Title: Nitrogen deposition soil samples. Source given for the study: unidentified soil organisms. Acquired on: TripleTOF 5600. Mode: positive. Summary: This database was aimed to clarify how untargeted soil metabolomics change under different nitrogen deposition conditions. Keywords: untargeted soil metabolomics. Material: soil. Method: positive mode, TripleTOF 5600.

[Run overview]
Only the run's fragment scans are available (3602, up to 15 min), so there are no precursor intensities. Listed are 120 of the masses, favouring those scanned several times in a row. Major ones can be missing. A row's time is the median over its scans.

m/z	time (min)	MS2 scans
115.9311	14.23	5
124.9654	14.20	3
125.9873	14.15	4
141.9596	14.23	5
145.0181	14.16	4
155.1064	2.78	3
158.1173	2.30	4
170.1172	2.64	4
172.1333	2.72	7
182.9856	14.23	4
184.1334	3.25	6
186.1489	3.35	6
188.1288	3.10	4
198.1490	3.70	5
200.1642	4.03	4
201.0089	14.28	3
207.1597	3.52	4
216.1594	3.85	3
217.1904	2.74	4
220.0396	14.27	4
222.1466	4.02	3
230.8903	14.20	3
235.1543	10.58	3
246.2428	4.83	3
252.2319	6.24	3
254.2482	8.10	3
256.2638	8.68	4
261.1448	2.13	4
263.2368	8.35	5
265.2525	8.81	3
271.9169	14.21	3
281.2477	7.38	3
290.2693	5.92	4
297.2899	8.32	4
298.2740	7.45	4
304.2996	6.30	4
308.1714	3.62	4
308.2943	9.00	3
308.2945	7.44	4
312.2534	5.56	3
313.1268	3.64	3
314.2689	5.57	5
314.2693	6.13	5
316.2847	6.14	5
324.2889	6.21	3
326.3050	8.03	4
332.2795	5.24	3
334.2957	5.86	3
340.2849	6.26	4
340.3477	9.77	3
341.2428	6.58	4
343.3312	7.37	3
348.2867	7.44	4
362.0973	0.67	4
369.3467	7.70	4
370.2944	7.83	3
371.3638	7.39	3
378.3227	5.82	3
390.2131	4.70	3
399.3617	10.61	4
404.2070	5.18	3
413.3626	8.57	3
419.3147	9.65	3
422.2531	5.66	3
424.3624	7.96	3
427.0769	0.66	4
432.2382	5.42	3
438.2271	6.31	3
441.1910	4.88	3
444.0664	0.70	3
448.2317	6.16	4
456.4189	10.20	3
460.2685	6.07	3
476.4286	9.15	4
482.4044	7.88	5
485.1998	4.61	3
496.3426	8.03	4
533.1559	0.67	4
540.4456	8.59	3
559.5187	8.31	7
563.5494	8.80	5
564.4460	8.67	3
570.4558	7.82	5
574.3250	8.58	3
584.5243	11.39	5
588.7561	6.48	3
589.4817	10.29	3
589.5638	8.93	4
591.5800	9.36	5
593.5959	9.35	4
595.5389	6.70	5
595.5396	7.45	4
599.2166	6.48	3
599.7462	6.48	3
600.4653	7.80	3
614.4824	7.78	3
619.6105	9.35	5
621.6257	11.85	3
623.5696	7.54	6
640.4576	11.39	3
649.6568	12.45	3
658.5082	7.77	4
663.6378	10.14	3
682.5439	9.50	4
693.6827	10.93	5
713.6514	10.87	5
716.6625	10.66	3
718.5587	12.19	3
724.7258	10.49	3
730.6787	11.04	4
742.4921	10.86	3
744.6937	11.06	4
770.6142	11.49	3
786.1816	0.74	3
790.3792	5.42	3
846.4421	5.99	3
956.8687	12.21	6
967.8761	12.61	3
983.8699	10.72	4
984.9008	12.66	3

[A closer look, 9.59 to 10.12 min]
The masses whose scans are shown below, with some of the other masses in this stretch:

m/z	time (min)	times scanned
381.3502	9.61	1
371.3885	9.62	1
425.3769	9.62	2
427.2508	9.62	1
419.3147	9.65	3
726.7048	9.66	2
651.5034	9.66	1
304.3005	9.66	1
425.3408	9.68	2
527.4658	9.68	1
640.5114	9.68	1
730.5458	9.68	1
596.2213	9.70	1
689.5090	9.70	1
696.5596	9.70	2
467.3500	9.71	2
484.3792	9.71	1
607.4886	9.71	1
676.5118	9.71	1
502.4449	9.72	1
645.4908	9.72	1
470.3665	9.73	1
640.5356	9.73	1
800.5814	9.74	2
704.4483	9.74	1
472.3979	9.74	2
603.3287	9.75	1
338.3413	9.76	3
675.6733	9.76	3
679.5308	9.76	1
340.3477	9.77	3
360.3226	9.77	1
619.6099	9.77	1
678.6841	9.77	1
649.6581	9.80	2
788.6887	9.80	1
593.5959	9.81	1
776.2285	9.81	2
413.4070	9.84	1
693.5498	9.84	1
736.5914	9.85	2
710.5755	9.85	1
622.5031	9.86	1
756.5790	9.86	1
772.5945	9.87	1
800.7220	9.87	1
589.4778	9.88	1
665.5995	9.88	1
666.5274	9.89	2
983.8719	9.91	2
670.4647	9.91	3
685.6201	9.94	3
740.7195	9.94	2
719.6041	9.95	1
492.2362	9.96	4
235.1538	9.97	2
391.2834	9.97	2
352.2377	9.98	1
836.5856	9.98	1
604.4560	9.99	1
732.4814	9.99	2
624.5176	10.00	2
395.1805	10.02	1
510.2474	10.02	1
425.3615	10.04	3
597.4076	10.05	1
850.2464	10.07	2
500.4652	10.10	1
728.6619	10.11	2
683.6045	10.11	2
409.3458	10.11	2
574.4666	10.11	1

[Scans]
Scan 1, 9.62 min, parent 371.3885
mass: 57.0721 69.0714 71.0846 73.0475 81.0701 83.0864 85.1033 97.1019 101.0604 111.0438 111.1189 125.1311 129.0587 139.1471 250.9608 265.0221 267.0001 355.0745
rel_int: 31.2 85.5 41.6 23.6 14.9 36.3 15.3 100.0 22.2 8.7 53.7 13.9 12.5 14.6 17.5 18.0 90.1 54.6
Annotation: Fragment formulas: 97.1019 C7H13+, 69.0714 C5H9+. Likely formula C24H50O2 ([M+H]+, ion C24H51O2+).

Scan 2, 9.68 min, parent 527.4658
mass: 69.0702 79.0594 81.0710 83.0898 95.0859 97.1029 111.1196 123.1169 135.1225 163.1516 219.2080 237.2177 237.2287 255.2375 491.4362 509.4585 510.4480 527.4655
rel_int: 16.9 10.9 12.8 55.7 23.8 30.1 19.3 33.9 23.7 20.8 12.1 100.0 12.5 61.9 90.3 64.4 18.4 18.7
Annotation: Precursor loses H2O to 509.4585. Best ion formula, uncertain: C32H63O5+. Some main peaks are unassigned, so the spectrum may be mixed.

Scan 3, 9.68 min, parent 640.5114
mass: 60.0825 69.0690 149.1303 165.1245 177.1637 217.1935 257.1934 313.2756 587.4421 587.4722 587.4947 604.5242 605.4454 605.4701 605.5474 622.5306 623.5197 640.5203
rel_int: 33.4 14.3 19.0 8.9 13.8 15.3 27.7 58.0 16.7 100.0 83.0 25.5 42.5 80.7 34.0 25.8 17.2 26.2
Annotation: Best ion formula, uncertain: C37H70NO7+.

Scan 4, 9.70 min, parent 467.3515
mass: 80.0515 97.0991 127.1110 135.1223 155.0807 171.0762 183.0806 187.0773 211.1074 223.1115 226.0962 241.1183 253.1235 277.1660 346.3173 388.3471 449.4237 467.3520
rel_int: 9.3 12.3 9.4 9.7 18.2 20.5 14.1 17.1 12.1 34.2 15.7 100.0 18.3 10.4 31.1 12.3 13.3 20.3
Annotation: Composition C31H47O3+; not identified further. Another ion of the same compound would help confirm this. Some main peaks are unassigned, so the spectrum may be mixed.

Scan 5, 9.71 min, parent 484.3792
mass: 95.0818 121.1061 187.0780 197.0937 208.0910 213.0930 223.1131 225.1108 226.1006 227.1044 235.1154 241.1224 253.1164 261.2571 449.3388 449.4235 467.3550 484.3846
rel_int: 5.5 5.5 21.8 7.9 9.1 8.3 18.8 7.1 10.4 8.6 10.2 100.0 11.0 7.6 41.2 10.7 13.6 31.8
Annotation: Precursor loses NH3 to 467.3550. Assigned ions: 449.3388 C31H45O2+, 241.1224 C16H17O2+, 223.1131 C16H15O+. Likely formula C31H46O3 ([M+NH4]+, ion C31H50NO3+). Likely class: Prenol lipids.
Ranked candidates for C31H46O3 [M+NH4]+:
omega-hydroxyphylloquinone, CC(=CCC1=C(C)C(=O)c2ccccc2C1=O)CCCC(C)CCCC(C)CCCC(C)CO: 0.11
Phytonadione epoxide, (E,2S,3R)-, CC(=CCC12OC1(C)C(=O)c1ccccc1C2=O)CCCC(C)CCCC(C)CCCC(C)C: 0.11
CC(=CCC1=C(C)C(=O)c2ccccc2C1=O)CC(O)CC(C)CCCC(C)CCCC(C)C: 0.04
CC1=C(CC2OC2(C)CCCC(C)CCCC(C)CCCC(C)C)C(=O)c2ccccc2C1=O: 0.03
not listed: 0.71

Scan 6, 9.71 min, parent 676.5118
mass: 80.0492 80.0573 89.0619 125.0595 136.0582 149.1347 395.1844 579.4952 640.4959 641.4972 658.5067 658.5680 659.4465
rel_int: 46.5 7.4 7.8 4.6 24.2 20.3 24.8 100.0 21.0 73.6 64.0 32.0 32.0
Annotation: Precursor loses H2O to 658.5067, 2 H2O to 640.4959. Formula: undetermined. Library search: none.

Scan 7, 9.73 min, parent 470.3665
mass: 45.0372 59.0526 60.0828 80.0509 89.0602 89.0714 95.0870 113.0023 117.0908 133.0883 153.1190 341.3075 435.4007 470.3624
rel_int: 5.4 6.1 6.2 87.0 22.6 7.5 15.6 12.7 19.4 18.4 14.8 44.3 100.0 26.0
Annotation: Fragments with one fitting formula: 95.0870 C7H11+, 89.0714 C3H9N2O+, 89.0602 C4H9O2+, 80.0509 C5H6N+. Possible markers: 89.0602 (polyethylene glycol unit). Formula: undetermined. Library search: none.

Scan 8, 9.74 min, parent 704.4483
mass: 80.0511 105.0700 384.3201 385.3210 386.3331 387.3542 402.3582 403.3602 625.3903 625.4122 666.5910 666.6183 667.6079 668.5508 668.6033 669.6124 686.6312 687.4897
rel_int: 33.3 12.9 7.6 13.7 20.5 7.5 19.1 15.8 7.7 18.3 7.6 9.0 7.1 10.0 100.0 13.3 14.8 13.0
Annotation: Fragments with one fitting formula: 105.0700 C8H9+, 80.0511 C5H6N+. Formula: undetermined. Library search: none.

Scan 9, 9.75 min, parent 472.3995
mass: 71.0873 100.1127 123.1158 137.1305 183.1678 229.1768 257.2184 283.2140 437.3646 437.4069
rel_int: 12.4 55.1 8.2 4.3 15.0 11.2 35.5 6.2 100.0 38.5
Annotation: Precursor loses H2O + NH3 to 437.3646. Fragments with one fitting formula: 100.1127 C6H14N+. Formula: undetermined. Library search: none.

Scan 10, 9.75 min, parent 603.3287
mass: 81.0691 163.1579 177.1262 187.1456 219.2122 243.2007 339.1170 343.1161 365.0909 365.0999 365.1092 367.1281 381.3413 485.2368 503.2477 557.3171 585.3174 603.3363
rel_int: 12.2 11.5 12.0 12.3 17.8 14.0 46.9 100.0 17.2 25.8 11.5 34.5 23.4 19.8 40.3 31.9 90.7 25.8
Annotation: Precursor loses H2O to 585.3174. Candidate ion formulas, none certain: C32H47N2O9+ 0.54. If right, neutral C32H46N2O9, [M+H]+. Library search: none.

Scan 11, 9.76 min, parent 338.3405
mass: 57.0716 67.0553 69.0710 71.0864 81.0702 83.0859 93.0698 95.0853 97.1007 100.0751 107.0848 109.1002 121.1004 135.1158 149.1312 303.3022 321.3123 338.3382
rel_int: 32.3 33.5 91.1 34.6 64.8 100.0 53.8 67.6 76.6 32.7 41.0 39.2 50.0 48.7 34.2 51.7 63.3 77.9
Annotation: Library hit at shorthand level: FA 22:1 amide | C22H43NO | [M+H]+. Double-bond position and branching are not determined. (fatty acid amide)

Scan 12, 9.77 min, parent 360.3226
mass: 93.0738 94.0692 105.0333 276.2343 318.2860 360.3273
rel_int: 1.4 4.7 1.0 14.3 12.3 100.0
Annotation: Comes out with scan 11, and together they fit one molecule, C22H43NO, as [M+H]+ there and [M+Na]+ here. So this ion is probably C22H43NNaO+.

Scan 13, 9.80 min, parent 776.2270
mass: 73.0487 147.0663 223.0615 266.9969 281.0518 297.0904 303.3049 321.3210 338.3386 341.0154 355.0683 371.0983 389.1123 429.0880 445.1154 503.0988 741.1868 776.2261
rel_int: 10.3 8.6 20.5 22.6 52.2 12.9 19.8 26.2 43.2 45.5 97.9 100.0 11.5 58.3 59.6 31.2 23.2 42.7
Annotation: Precursor loses H2O + NH3 to 741.1868. Formula: undetermined. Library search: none.

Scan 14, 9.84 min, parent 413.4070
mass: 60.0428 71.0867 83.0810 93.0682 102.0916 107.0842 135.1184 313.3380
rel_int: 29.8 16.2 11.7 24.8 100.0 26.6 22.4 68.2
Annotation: Fragments with one fitting formula: 135.1184 C10H15+, 71.0867 C5H11+. Formula: undetermined. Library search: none.

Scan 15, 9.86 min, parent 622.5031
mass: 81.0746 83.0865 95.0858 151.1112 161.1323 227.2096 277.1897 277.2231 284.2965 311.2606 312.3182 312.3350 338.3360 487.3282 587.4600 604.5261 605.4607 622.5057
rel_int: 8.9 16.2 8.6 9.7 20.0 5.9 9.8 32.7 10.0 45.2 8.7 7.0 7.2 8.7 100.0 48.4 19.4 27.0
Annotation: Best ion formula, uncertain: C37H68NO6+.

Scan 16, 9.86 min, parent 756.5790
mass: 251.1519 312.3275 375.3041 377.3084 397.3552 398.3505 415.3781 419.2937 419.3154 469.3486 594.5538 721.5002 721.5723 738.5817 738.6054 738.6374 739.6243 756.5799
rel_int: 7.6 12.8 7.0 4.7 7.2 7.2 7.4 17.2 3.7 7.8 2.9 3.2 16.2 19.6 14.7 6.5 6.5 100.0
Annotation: Best ion formula, uncertain: C46H78NO7+. A better scan would help confirm this.

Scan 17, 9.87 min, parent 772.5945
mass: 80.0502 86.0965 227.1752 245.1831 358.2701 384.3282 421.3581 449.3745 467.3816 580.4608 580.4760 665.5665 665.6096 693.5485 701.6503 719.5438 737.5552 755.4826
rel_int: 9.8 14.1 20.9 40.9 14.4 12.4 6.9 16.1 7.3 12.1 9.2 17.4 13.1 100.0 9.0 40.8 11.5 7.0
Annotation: Precursor loses H2O + NH3 to 737.5552. Fragments with one fitting formula: 86.0965 C5H12N+, 80.0502 C5H6N+. Formula: undetermined. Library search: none.

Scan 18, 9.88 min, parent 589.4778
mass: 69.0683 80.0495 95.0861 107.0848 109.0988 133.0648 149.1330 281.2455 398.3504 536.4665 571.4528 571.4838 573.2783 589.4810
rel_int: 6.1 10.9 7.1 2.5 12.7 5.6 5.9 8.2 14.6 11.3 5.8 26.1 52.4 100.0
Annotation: Best ion formula, uncertain: C35H66NaO5+. Another ion of the same compound would help confirm this.

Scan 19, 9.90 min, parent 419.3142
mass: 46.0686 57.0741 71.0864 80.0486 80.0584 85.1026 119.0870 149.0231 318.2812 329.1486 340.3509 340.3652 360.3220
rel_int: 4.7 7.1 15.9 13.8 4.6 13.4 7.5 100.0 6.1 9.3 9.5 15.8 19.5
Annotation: Likely formula C26H42O4 ([M+H]+, ion C26H43O4+). Likely class: Benzene and substituted derivatives.
Ranked candidates for C26H42O4 [M+H]+:
Diisononyl phthalate, CC(C)CCCCCCOC(=O)c1ccccc1C(=O)OCCCCCCC(C)C: 0.15
Octyl decyl phthalate, CCCCCCCCCCOC(=O)c1ccccc1C(=O)OCCCCCCCC: 0.05
not listed: 0.80

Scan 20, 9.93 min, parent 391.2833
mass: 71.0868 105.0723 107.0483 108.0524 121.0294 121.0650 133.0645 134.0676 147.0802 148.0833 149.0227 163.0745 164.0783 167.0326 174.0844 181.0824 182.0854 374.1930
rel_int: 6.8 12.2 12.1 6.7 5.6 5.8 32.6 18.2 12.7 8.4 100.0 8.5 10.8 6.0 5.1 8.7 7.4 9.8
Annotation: Likely formula C24H38O4 ([M+H]+, ion C24H39O4+). Likely class: Benzene and substituted derivatives.

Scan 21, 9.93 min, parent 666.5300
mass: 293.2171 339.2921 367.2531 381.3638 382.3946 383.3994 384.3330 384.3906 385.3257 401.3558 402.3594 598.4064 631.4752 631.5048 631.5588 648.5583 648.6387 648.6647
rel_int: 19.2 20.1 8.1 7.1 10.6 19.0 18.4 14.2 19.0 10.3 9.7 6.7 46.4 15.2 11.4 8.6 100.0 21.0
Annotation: Composition C39H72NO7+; not identified further. A better scan would help confirm this.

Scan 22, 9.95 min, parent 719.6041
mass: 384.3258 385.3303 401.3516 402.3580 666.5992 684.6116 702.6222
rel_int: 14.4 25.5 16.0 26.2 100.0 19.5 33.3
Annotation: Composition C42H84KN2O4+; not identified further. Another ion of the same compound would help confirm this.

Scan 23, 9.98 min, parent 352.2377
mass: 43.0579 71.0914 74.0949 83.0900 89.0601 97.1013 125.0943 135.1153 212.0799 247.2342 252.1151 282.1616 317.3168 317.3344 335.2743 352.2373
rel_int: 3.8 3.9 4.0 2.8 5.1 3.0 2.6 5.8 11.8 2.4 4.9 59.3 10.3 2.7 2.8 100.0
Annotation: Peaks explained: 282.1616 C17H20N3O+, 252.1151 C15H14N3O+, 97.1013 C7H13+, 74.0949 C4H12N+. Tentatively CCC(C)(C)c1cc(-n2nc3ccccc3n2)c(O)c(C(C)(C)CC)c1 (C22H29N3O, [M+H]+). Likely class: Azoles.
Ranked candidates for C22H29N3O [M+H]+:
CCC(C)(C)c1cc(-n2nc3ccccc3n2)c(O)c(C(C)(C)CC)c1: 0.56
2-(benzotriazol-2-yl)-4,6-bis(3-methylbutan-2-yl)phenol, CC(C)C(C)c1cc(C(C)C(C)C)c(O)c(-n2nc3ccccc3n2)c1: 0.04
6-(2H-benzotriazol-5-yl)-2,3-bis(2-methylbutan-2-yl)phenol, CCC(C)(C)c1ccc(-c2ccc3n[nH]nc3c2)c(O)c1C(C)(C)CC: 0.04
2-(benzotriazol-2-yl)-4,6-di(pentan-3-yl)phenol, CCC(CC)c1cc(C(CC)CC)c(O)c(-n2nc3ccccc3n2)c1: 0.03
not listed: 0.33

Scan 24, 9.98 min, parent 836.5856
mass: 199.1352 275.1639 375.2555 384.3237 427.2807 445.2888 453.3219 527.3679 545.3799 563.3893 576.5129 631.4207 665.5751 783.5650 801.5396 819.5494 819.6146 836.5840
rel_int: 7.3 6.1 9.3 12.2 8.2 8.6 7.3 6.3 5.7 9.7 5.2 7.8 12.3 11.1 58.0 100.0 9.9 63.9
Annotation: Likely formula C47H78O11 ([M+NH4]+, ion C47H82NO11+).

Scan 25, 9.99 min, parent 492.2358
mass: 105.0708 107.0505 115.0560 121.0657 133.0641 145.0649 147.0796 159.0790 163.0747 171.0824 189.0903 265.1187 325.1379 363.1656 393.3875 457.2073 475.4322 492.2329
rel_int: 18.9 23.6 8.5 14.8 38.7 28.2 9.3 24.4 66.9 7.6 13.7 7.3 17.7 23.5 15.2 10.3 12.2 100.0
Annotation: Fragments with one fitting formula: 105.0708 C8H9+. Formula: undetermined. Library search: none.

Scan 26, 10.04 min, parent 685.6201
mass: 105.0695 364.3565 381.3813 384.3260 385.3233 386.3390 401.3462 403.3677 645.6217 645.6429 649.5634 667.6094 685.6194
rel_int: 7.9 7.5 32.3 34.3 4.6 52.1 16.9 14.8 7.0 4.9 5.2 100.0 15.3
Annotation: Precursor loses H2O to 667.6094. Fragment formulas: 667.6094 C44H79N2O2+, 386.3390 C26H44NO+, 384.3260 C26H42NO+, 381.3813 C24H49N2O+. Likely formula C44H80N2O3 ([M+H]+, ion C44H81N2O3+). Likely class: Fatty Acyls.
Ranked candidates for C44H80N2O3 [M+H]+:
CCCCCCCCCCCCCCCCCC(=O)NCc1cccc(CNC(=O)CCCCCCCCCCC(O)CCCCCC)c1: 0.23
CCCCCCCCCCCCCCCCCC(=O)NCc1cccc(CNC(=O)CCCCCCCCCCCCCCCCCO)c1 (in silico): 0.03
not listed: 0.74

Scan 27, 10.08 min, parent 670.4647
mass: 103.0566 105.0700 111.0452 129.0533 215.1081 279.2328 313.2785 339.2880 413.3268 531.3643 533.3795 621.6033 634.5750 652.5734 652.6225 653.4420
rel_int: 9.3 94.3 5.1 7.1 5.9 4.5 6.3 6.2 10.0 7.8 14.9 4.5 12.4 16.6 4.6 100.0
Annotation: Precursor loses NH3 to 653.4420. Likely formula C40H60O7 ([M+NH4]+, ion C40H64NO7+). A better scan would help confirm this.
Ranked candidates for C40H60O7 [M+NH4]+:
CCCCCCCCCCCCCCCCCC(=O)OCC(O)C1OC(c2ccc(C)cc2)OC2COC(c3ccc(C)cc3)OC21: 0.27
not listed: 0.73

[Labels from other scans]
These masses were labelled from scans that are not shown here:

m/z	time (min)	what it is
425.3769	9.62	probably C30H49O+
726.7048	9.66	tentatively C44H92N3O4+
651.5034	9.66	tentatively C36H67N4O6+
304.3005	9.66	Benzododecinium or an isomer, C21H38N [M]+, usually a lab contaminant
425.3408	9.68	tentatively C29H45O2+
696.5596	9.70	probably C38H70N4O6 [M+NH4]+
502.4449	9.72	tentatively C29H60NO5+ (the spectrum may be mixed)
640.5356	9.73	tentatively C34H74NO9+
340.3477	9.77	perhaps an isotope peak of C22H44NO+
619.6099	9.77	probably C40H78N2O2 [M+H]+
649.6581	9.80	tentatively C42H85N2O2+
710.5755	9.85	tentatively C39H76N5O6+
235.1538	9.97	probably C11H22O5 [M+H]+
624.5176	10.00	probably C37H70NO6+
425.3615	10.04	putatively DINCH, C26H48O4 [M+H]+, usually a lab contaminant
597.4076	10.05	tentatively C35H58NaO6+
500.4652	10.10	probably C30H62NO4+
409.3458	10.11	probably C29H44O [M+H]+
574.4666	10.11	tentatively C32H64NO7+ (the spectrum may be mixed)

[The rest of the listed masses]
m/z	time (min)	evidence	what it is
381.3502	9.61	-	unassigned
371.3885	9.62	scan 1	probably C24H50O2 [M+H]+
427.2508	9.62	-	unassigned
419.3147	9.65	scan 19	probably C26H42O4 [M+H]+
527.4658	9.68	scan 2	tentatively C32H63O5+ (the spectrum may be mixed)
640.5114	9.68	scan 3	tentatively C37H70NO7+
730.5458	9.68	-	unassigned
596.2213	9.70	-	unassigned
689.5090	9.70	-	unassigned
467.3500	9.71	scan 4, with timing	probably [M+H]+ of the molecule that gives 484.3792 (C31H46O3)
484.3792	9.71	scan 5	probably C31H46O3 [M+NH4]+
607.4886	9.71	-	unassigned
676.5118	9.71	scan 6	unassigned
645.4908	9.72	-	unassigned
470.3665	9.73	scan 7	unassigned
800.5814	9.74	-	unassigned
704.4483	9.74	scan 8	unassigned
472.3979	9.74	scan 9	unassigned
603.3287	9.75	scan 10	unassigned
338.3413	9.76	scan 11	putatively FA 22:1 amide, C22H43NO [M+H]+, usually a lab contaminant
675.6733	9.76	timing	probably [2M+H]+ of the molecule that gives 338.3413 (putatively FA 22:1 amide), usually a lab contaminant
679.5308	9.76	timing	probably [M+H]+ of the molecule that gives 696.5596 (C38H70N4O6)
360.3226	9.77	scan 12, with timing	probably [M+Na]+ of the molecule that gives 338.3413 (putatively FA 22:1 amide), usually a lab contaminant
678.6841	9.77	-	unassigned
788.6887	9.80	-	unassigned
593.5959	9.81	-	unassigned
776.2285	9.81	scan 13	unassigned
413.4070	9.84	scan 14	unassigned
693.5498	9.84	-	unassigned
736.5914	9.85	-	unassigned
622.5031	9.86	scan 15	tentatively C37H68NO6+
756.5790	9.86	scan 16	tentatively C46H78NO7+
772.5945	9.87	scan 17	unassigned
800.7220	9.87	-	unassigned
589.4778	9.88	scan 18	tentatively C35H66NaO5+
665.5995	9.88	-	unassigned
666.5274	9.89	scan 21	probably C39H72NO7+
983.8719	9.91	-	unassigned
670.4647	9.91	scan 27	probably C40H60O7 [M+NH4]+
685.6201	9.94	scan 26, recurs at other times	probably C44H80N2O3 [M+H]+ (perhaps background, or a peak's tail)
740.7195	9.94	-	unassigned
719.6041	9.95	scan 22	probably C42H84KN2O4+
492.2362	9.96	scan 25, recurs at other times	unassigned (perhaps background, or a peak's tail)
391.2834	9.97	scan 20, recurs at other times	probably C24H38O4 [M+H]+ (perhaps background, or a peak's tail)
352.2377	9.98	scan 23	tentatively CCC(C)(C)c1cc(-n2nc3ccccc3n2)c(O)c(C(C)(C)CC)c1, C22H29N3O [M+H]+, usually a lab contaminant
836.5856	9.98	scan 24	probably C47H78O11 [M+NH4]+
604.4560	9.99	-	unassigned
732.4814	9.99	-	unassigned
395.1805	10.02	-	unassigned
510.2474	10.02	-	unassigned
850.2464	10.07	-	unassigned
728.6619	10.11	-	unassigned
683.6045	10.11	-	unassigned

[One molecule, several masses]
- At 9.70 min, 2 masses probably come from one molecule, C38H70N4O6: 696.5596 [M+NH4]+ and 679.5308 [M+H]+.
- At 9.71 min, 2 masses probably come from one molecule, C31H46O3: 484.3792 [M+NH4]+ and 467.3500 [M+H]+.
- At 9.76 min, 3 masses probably come from one molecule, putatively FA 22:1 amide (C22H43NO), usually a lab contaminant: 338.3413 [M+H]+, 360.3226 [M+Na]+ and 675.6733 [2M+H]+.